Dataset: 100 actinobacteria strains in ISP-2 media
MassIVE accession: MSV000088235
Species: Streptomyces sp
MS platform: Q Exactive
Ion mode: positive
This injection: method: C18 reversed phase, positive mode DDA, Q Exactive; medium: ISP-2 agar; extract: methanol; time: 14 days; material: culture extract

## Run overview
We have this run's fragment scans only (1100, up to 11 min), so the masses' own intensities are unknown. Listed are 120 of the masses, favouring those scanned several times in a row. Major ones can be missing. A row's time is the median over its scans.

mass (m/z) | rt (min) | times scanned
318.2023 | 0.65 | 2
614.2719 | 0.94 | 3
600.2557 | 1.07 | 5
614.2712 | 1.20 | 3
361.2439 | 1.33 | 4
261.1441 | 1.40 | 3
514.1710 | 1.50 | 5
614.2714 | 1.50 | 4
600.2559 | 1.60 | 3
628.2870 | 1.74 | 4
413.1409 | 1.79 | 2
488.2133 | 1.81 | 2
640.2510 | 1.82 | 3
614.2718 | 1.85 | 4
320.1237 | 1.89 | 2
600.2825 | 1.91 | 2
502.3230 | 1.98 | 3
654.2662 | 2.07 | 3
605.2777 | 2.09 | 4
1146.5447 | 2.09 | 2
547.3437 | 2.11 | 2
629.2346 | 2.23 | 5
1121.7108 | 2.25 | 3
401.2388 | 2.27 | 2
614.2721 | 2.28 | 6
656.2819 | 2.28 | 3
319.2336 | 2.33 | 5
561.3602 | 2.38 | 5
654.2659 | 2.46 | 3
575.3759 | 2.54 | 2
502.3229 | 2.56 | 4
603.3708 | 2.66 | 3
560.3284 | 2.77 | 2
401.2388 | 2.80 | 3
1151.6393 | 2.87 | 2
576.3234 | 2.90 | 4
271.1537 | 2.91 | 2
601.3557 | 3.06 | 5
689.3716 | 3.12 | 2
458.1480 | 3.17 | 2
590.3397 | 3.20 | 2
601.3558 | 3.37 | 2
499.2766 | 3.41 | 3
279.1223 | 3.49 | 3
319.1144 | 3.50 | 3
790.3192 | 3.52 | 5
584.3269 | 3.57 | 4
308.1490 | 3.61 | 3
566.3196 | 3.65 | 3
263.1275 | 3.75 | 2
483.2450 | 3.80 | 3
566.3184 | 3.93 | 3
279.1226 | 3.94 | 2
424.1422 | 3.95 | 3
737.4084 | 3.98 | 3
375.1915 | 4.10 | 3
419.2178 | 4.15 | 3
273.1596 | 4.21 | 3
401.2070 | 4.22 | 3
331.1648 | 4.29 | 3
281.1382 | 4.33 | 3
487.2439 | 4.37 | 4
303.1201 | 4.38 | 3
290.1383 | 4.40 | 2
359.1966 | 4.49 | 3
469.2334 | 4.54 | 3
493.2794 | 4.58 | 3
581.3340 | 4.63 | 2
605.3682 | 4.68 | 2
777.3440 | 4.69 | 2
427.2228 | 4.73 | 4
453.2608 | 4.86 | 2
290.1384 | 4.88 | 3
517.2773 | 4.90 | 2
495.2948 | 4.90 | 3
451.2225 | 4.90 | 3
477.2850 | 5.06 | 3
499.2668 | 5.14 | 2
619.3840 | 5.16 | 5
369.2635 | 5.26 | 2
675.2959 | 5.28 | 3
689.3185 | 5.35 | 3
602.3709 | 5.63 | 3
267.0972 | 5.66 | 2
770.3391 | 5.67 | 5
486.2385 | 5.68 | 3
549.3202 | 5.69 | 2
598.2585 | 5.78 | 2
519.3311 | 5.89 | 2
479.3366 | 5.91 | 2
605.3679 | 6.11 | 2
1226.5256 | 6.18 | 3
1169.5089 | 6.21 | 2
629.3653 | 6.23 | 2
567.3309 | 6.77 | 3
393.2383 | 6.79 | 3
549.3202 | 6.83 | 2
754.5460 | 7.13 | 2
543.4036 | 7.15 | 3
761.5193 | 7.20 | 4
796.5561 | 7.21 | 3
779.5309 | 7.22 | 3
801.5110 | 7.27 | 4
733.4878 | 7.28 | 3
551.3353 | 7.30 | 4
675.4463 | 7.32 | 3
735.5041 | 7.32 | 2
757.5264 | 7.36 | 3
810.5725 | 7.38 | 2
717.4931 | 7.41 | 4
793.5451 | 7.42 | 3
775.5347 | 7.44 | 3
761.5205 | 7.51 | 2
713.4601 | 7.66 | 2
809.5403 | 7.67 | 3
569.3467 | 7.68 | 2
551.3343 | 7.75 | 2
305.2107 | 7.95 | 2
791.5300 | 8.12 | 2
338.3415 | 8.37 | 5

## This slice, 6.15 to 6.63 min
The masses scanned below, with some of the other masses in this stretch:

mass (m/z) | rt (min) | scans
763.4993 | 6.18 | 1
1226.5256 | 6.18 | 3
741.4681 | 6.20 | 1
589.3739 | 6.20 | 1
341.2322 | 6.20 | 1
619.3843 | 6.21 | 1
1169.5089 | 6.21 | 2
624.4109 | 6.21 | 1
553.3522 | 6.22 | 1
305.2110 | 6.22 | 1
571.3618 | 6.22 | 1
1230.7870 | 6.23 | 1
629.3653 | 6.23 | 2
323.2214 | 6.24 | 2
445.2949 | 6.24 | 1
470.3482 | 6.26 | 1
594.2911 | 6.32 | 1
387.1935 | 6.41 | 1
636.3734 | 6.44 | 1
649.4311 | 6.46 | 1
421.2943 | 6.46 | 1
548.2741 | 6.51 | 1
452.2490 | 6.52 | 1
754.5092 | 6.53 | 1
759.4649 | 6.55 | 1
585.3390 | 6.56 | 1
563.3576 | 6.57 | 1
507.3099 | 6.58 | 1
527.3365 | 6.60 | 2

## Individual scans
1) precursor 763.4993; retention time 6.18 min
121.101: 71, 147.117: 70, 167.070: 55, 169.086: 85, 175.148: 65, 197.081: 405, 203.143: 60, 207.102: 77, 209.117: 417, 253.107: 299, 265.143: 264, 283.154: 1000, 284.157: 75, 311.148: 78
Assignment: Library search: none. No formula scored well. Small ions: 147.117 C11H15+, 121.101 C9H13+.

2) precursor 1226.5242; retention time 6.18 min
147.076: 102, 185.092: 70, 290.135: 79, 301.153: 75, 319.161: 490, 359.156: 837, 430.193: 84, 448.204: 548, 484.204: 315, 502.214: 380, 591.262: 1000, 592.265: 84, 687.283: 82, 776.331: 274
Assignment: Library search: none. No formula scored well. Small ions: 147.076 C5H11N2O3+.

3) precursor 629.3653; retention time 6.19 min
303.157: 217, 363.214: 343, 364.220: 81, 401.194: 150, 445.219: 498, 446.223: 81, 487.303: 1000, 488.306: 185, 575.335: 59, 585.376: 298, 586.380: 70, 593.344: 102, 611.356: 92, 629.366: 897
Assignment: Ion C34H54NaO9+, likely [M+Na]+ of C34H54O9; structure open.
Fragment ions:
303.157 = C16H24NaO4+
363.214 = C19H32NaO5+
445.219 = C23H34NaO7+ loss of C11H20O2
487.303 = C27H44NaO6+ loss of C7H10O3
585.376 = C33H54NaO7+ loss of CO2
611.356 = C34H52NaO8+ loss of H2O
629.366 = precursor

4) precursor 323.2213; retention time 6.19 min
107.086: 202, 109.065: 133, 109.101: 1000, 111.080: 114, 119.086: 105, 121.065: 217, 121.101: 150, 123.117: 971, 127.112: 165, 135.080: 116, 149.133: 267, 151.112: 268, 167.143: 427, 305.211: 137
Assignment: The ion is C19H31O4+.
Fragment ions:
107.086 = C8H11+
109.065 = C7H9O+
109.101 = C8H13+
111.080 = C7H11O+
119.086 = C9H11+
121.065 = C8H9O+
121.101 = C9H13+
123.117 = C9H15+
127.112 = C8H15O+ loss of C11H16O3
135.080 = C9H11O+ loss of C10H20O3
149.133 = C11H17+ loss of C8H14O4
151.112 = C10H15O+ loss of C9H16O3
167.143 = C11H19O+ loss of C8H12O3
305.211 = C19H29O3+ loss of H2O

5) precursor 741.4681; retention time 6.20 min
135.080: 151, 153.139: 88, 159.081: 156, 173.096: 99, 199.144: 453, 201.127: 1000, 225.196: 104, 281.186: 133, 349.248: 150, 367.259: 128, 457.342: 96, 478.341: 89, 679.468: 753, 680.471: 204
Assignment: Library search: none. Tentative formulas, best first: C42H65N2O9+ 0.19. Small ions: 153.139 C9H17N2+, 135.080 C9H11O+.

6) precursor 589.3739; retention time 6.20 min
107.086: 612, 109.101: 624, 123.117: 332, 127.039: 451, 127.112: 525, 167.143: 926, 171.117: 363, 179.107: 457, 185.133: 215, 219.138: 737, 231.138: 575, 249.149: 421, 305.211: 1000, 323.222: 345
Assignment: Best ion formula, uncertain: C34H53O8+.
Fragment ions:
107.086 = C8H11+
109.101 = C8H13+
123.117 = C9H15+
127.039 = C6H7O3+
127.112 = C8H15O+
167.143 = C11H19O+
171.117 = C13H15+
179.107 = C11H15O2+
185.133 = C14H17+
219.138 = C14H19O2+
231.138 = C15H19O2+
249.149 = C15H21O3+
305.211 = C19H29O3+
323.222 = C19H31O4+

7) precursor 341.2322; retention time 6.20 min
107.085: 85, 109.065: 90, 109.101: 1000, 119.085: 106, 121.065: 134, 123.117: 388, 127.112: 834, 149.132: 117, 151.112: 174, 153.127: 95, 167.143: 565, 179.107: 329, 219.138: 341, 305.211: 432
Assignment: Best ion formula, uncertain: C19H33O5+.
Fragment ions:
107.085 = C8H11+
109.065 = C7H9O+
109.101 = C8H13+
119.085 = C9H11+
121.065 = C8H9O+
123.117 = C9H15+
127.112 = C8H15O+
149.132 = C11H17+ loss of C8H16O5
151.112 = C10H15O+ loss of C9H18O4
153.127 = C10H17O+ loss of C9H16O4
167.143 = C11H19O+ loss of C8H14O4
179.107 = C11H15O2+ loss of C8H18O3
305.211 = C19H29O3+ loss of 2 H2O

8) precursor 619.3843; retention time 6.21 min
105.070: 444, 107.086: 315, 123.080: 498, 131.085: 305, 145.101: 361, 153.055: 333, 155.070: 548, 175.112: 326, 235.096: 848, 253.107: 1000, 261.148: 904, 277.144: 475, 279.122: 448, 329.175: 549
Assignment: Best ion formula, uncertain: C35H55O9+.
Fragment ions:
105.070 = C8H9+
107.086 = C8H11+
131.085 = C10H11+
145.101 = C11H13+
153.055 = C8H9O3+
155.070 = C8H11O3+
175.112 = C12H15O+
235.096 = C13H15O4+
253.107 = C13H17O5+
261.148 = C16H21O3+
277.144 = C16H21O4+
279.122 = C15H19O5+
329.175 = C20H25O4+

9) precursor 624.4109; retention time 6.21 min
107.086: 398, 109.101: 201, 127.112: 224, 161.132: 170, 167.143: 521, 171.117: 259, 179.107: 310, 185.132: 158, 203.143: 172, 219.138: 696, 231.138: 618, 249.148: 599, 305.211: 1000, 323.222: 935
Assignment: Comes out with scan 3, and together they fit one molecule, C34H54O9, as [M+Na]+ there and [M+NH4]+ here. That would make the ion C34H58NO9+.
Fragment ions:
107.086 = C8H11+
109.101 = C8H13+
127.112 = C8H15O+
161.132 = C12H17+
167.143 = C11H19O+
171.117 = C13H15+
179.107 = C11H15O2+
185.132 = C14H17+
203.143 = C14H19O+
219.138 = C14H19O2+
231.138 = C15H19O2+
249.148 = C15H21O3+
305.211 = C19H29O3+
323.222 = C19H31O4+

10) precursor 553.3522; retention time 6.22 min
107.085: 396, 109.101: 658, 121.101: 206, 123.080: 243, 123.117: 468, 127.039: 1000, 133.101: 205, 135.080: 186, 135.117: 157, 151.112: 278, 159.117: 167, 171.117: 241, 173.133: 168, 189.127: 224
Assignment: Best ion formula, uncertain: C34H49O6+.
Fragment ions:
107.085 = C8H11+
109.101 = C8H13+
121.101 = C9H13+
123.117 = C9H15+
127.039 = C6H7O3+
133.101 = C10H13+
135.080 = C9H11O+
135.117 = C10H15+
151.112 = C10H15O+
159.117 = C12H15+
171.117 = C13H15+
173.133 = C13H17+
189.127 = C13H17O+

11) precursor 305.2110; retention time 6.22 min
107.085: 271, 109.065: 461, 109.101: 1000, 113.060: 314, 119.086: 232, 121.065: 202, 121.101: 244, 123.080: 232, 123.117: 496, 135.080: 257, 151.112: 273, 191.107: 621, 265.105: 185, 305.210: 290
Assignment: The ion is C19H29O3+.
Fragment ions:
107.085 = C8H11+ loss of C11H18O3
109.065 = C7H9O+ loss of C12H20O2
109.101 = C8H13+ loss of C11H16O3
113.060 = C6H9O2+ loss of C13H20O
119.086 = C9H11+ loss of C10H18O3
121.065 = C8H9O+ loss of C11H20O2
121.101 = C9H13+ loss of C10H16O3
123.117 = C9H15+ loss of C10H14O3
135.080 = C9H11O+ loss of C10H18O2
151.112 = C10H15O+ loss of C9H14O2
191.107 = C12H15O2+ loss of C7H14O
305.210 = precursor

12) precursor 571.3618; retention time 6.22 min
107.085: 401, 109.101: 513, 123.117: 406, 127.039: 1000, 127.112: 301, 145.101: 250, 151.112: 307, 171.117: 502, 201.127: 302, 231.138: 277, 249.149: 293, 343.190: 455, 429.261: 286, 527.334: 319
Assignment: Best ion formula, uncertain: C34H51O7+.
Fragment ions:
107.085 = C8H11+
109.101 = C8H13+
123.117 = C9H15+
127.039 = C6H7O3+
127.112 = C8H15O+
145.101 = C11H13+
151.112 = C10H15O+
171.117 = C13H15+
201.127 = C14H17O+
231.138 = C15H19O2+
249.149 = C15H21O3+
343.190 = C21H27O4+

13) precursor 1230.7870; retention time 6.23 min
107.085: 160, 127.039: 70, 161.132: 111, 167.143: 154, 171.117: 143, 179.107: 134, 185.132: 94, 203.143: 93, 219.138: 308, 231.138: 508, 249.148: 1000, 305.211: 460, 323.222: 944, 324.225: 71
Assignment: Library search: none. No formula scored well. Small ions: 171.117 C13H15+, 167.143 C11H19O+, 161.132 C12H17+, 127.039 C6H7O3+, 107.085 C8H11+.

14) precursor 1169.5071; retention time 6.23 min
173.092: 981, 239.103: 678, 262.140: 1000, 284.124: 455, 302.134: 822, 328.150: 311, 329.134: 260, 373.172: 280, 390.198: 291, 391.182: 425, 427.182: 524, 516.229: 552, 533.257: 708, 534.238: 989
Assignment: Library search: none. No formula scored well. Small ions: 173.092 C7H13N2O3+.

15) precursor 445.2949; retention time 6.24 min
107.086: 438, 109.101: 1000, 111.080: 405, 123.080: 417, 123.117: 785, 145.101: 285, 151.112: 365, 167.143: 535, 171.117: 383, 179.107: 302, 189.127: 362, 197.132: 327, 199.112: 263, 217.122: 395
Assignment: Best ion formula, uncertain: C27H41O5+.
Fragment ions:
107.086 = C8H11+
109.101 = C8H13+
111.080 = C7H11O+
123.117 = C9H15+
145.101 = C11H13+
151.112 = C10H15O+
167.143 = C11H19O+
171.117 = C13H15+
179.107 = C11H15O2+
189.127 = C13H17O+
197.132 = C15H17+
199.112 = C14H15O+
217.122 = C14H17O2+

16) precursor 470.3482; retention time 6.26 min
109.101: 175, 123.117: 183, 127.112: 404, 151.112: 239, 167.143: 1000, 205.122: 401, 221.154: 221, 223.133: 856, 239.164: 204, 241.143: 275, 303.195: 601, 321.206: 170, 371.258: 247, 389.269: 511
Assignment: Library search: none. Tentative formulas, best first: C26H48NO6+ 0.46. Small ions: 167.143 C11H19O+, 151.112 C10H15O+, 127.112 C8H15O+, 123.117 C9H15+, 109.101 C8H13+.

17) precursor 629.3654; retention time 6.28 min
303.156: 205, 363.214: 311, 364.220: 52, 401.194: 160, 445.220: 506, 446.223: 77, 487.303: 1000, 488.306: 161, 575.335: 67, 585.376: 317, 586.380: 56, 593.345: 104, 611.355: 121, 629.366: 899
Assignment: Ion C34H54NaO9+, likely [M+Na]+ of C34H54O9; structure open.
Fragment ions:
303.156 = C16H24NaO4+
363.214 = C19H32NaO5+
401.194 = C21H30NaO6+
445.220 = C23H34NaO7+ loss of C11H20O2
487.303 = C27H44NaO6+ loss of C7H10O3
585.376 = C33H54NaO7+ loss of CO2
611.355 = C34H52NaO8+ loss of H2O
629.366 = precursor

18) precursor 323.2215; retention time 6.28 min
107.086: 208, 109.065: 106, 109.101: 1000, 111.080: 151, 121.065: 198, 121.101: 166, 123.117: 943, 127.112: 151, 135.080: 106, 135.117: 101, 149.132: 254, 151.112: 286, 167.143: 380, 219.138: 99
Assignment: The ion is C19H31O4+.
Fragment ions:
107.086 = C8H11+
109.065 = C7H9O+
109.101 = C8H13+
111.080 = C7H11O+
121.065 = C8H9O+
121.101 = C9H13+
123.117 = C9H15+
127.112 = C8H15O+ loss of C11H16O3
135.080 = C9H11O+ loss of C10H20O3
135.117 = C10H15+ loss of C9H16O4
149.132 = C11H17+ loss of C8H14O4
151.112 = C10H15O+ loss of C9H16O3
167.143 = C11H19O+ loss of C8H12O3
219.138 = C14H19O2+ loss of C5H12O2

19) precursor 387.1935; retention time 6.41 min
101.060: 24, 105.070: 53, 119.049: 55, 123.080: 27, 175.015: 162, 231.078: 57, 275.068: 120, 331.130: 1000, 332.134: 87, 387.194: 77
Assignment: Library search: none. Tentative formulas, best first: C19H32O6P+ 0.14. Losses from the precursor: C4H8 to 331.130. Small ions: 105.070 C8H9+.

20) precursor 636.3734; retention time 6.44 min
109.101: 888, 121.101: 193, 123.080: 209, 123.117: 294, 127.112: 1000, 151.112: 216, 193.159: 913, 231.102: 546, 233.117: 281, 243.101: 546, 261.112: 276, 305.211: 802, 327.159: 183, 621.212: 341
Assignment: Best ion formula, uncertain: C34H54NO10+.
Fragment ions:
109.101 = C8H13+
121.101 = C9H13+
123.117 = C9H15+
127.112 = C8H15O+
151.112 = C10H15O+
193.159 = C13H21O+
231.102 = C14H15O3+
233.117 = C14H17O3+
243.101 = C15H15O3+
261.112 = C15H17O4+
305.211 = C19H29O3+
327.159 = C20H23O4+

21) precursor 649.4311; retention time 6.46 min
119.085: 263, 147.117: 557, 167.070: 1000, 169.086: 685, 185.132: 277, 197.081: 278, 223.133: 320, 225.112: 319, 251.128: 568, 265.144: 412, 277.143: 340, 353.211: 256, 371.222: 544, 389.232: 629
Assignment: Best ion formula, uncertain: C37H61O9+.
Fragment ions:
119.085 = C9H11+
147.117 = C11H15+
167.070 = C9H11O3+
169.086 = C9H13O3+
185.132 = C14H17+
197.081 = C10H13O4+
223.133 = C13H19O3+
225.112 = C12H17O4+
251.128 = C14H19O4+
265.144 = C15H21O4+
277.143 = C16H21O4+
353.211 = C23H29O3+
371.222 = C23H31O4+
389.232 = C23H33O5+

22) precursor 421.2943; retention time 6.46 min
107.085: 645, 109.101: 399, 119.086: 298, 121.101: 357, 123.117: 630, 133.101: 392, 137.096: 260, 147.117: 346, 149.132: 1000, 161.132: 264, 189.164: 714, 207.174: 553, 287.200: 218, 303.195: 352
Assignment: The ion is C25H41O5+.
Fragment ions:
107.085 = C8H11+
109.101 = C8H13+
119.086 = C9H11+
121.101 = C9H13+
123.117 = C9H15+
133.101 = C10H13+
137.096 = C9H13O+
147.117 = C11H15+
149.132 = C11H17+
161.132 = C12H17+
189.164 = C14H21+
207.174 = C14H23O+
287.200 = C19H27O2+ loss of C6H14O3
303.195 = C19H27O3+ loss of C6H14O2

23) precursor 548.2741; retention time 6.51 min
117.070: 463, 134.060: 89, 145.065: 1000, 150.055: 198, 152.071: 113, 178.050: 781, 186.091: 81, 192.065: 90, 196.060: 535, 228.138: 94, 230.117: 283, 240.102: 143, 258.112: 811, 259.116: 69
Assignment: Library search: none. Tentative formulas, best first: C31H38N3O6+ 0.16. Small ions: 152.071 C8H10NO2+, 117.070 C9H9+.

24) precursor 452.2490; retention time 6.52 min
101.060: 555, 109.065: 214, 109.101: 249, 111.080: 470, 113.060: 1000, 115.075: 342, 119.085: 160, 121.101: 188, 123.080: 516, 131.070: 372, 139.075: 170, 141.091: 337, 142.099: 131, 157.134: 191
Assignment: Best ion formula, uncertain: C20H38NO10+.
Fragment ions:
101.060 = C5H9O2+
109.065 = C7H9O+
109.101 = C8H13+
111.080 = C7H11O+
113.060 = C6H9O2+
115.075 = C6H11O2+
119.085 = C9H11+
121.101 = C9H13+
131.070 = C6H11O3+
139.075 = C8H11O2+
141.091 = C8H13O2+

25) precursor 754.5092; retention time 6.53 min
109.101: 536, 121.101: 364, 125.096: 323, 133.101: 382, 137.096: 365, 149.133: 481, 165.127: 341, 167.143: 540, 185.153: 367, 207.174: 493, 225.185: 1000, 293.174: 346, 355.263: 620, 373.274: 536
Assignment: Best ion formula, uncertain: C41H72NO11+.
Fragment ions:
109.101 = C8H13+
121.101 = C9H13+
125.096 = C8H13O+
133.101 = C10H13+
137.096 = C9H13O+
149.133 = C11H17+
165.127 = C11H17O+
167.143 = C11H19O+
185.153 = C11H21O2+
207.174 = C14H23O+
225.185 = C14H25O2+
293.174 = C17H25O4+
355.263 = C24H35O2+
373.274 = C24H37O3+

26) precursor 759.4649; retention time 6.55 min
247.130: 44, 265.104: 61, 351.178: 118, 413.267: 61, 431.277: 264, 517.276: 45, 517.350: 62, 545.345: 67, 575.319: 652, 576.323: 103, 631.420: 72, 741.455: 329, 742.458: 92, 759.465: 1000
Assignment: Best ion formula, uncertain: C41H68NaO11+.
Fragment ions:
247.130 = C13H20NaO3+
265.104 = C12H18NaO5+
351.178 = C17H28NaO6+
431.277 = C24H40NaO5+
517.276 = C27H42NaO8+
517.350 = C29H50NaO6+
741.455 = C41H66NaO10+ loss of H2O
759.465 = precursor

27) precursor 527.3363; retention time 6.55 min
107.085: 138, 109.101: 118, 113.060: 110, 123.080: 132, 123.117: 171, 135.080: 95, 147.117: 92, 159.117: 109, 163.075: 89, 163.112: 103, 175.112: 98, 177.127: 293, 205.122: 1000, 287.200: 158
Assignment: Tentatively leptomycin A, CC(C=CC1OC(=O)C=CC1C)=CC(C)CC=CC(C)=CC(C)C(=O)C(C)C(O)C(C)CC(C)=CC(=O)O or a related isomer (C32H46O6, [M+H]+).
Fragment ions:
107.085 = C8H11+
109.101 = C8H13+
113.060 = C6H9O2+
123.117 = C9H15+
135.080 = C9H11O+
147.117 = C11H15+
159.117 = C12H15+
163.075 = C10H11O2+
163.112 = C11H15O+
175.112 = C12H15O+
177.127 = C12H17O+
205.122 = C13H17O2+
287.200 = C19H27O2+

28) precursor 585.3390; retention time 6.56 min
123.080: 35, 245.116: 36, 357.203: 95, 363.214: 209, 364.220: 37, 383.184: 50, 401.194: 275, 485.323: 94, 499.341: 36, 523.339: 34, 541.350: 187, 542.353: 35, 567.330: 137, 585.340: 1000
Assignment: Best ion formula, uncertain: C32H50NaO8+.
Fragment ions:
245.116 = C13H18NaO3+
357.203 = C20H30NaO4+
363.214 = C19H32NaO5+
383.184 = C21H28NaO5+
401.194 = C21H30NaO6+ loss of C11H20O2
485.323 = C28H46NaO5+ loss of C4H4O3
523.339 = C31H48NaO5+ loss of CH2O3
541.350 = C31H50NaO6+ loss of CO2
567.330 = C32H48NaO7+ loss of H2O
585.340 = precursor

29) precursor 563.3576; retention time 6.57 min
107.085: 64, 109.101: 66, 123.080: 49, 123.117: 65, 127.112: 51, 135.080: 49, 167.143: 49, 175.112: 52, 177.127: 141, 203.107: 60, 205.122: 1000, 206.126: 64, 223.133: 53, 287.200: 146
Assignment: The ion is C32H51O8+.
Fragment ions:
107.085 = C8H11+
109.101 = C8H13+
123.117 = C9H15+
127.112 = C8H15O+
135.080 = C9H11O+
167.143 = C11H19O+
175.112 = C12H15O+
177.127 = C12H17O+
203.107 = C13H15O2+
205.122 = C13H17O2+
223.133 = C13H19O3+
287.200 = C19H27O2+

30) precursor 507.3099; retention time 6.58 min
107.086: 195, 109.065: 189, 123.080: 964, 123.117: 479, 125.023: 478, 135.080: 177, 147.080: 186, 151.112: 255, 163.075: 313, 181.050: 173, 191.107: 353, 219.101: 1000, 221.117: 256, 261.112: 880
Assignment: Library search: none. Tentative formulas, best first: C32H43O5+ 0.85. If C32H43O5+: fragments: 261.112 C15H17O4+, 221.117 C13H17O3+, 219.101 C13H15O3+, 191.107 C12H15O2+, 181.050 C9H9O4+, 163.075 C10H11O2+, 151.112 C10H15O+, 147.080 C10H11O+, 135.080 C9H11O+, 125.023 C6H5O3+, 123.117 C9H15+, 109.065 C7H9O+, 107.086 C8H11+.

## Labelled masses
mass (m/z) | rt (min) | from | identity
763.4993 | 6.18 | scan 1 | unknown
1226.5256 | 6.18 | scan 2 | unknown
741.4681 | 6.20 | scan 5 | unknown
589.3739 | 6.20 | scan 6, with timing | probably [M+H-H2O]+ of the molecule that gives 624.4109 (C34H54O9)
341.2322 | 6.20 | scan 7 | tentatively C19H33O5+
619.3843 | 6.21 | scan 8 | tentatively C35H55O9+
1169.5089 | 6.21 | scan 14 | unknown
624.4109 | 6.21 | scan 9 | probably C34H54O9 [M+NH4]+
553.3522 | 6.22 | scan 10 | tentatively C34H49O6+
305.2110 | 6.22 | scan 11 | C19H29O3+
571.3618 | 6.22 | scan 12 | tentatively C34H51O7+
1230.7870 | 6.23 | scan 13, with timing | probably [2M+NH4]+ of the molecule that gives 624.4109 (C34H54O9)
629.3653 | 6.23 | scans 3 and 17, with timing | probably [M+Na]+ of the molecule that gives 624.4109 (C34H54O9)
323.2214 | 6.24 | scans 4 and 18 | C19H31O4+
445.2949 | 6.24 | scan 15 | tentatively C27H41O5+
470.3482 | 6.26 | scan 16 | unknown
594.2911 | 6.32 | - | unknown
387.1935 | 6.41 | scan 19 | unknown
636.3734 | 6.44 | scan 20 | tentatively C34H54NO10+
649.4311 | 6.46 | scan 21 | tentatively C37H61O9+
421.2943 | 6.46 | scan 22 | C25H41O5+
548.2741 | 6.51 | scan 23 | unknown
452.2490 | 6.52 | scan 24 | tentatively C20H38NO10+
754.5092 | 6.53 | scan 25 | tentatively C41H72NO11+
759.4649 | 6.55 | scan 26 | tentatively C41H68NaO11+
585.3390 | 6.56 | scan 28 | tentatively C32H50NaO8+
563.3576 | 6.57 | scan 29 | C32H51O8+
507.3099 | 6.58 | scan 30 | unknown
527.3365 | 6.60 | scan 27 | tentatively leptomycin A or an isomer, C32H46O6 [M+H]+

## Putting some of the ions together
- At 6.21 min, 4 masses probably come from one molecule, C34H54O9: 624.4109 [M+NH4]+, 629.3653 [M+Na]+, 589.3739 [M+H-H2O]+ and 1230.7870 [2M+NH4]+.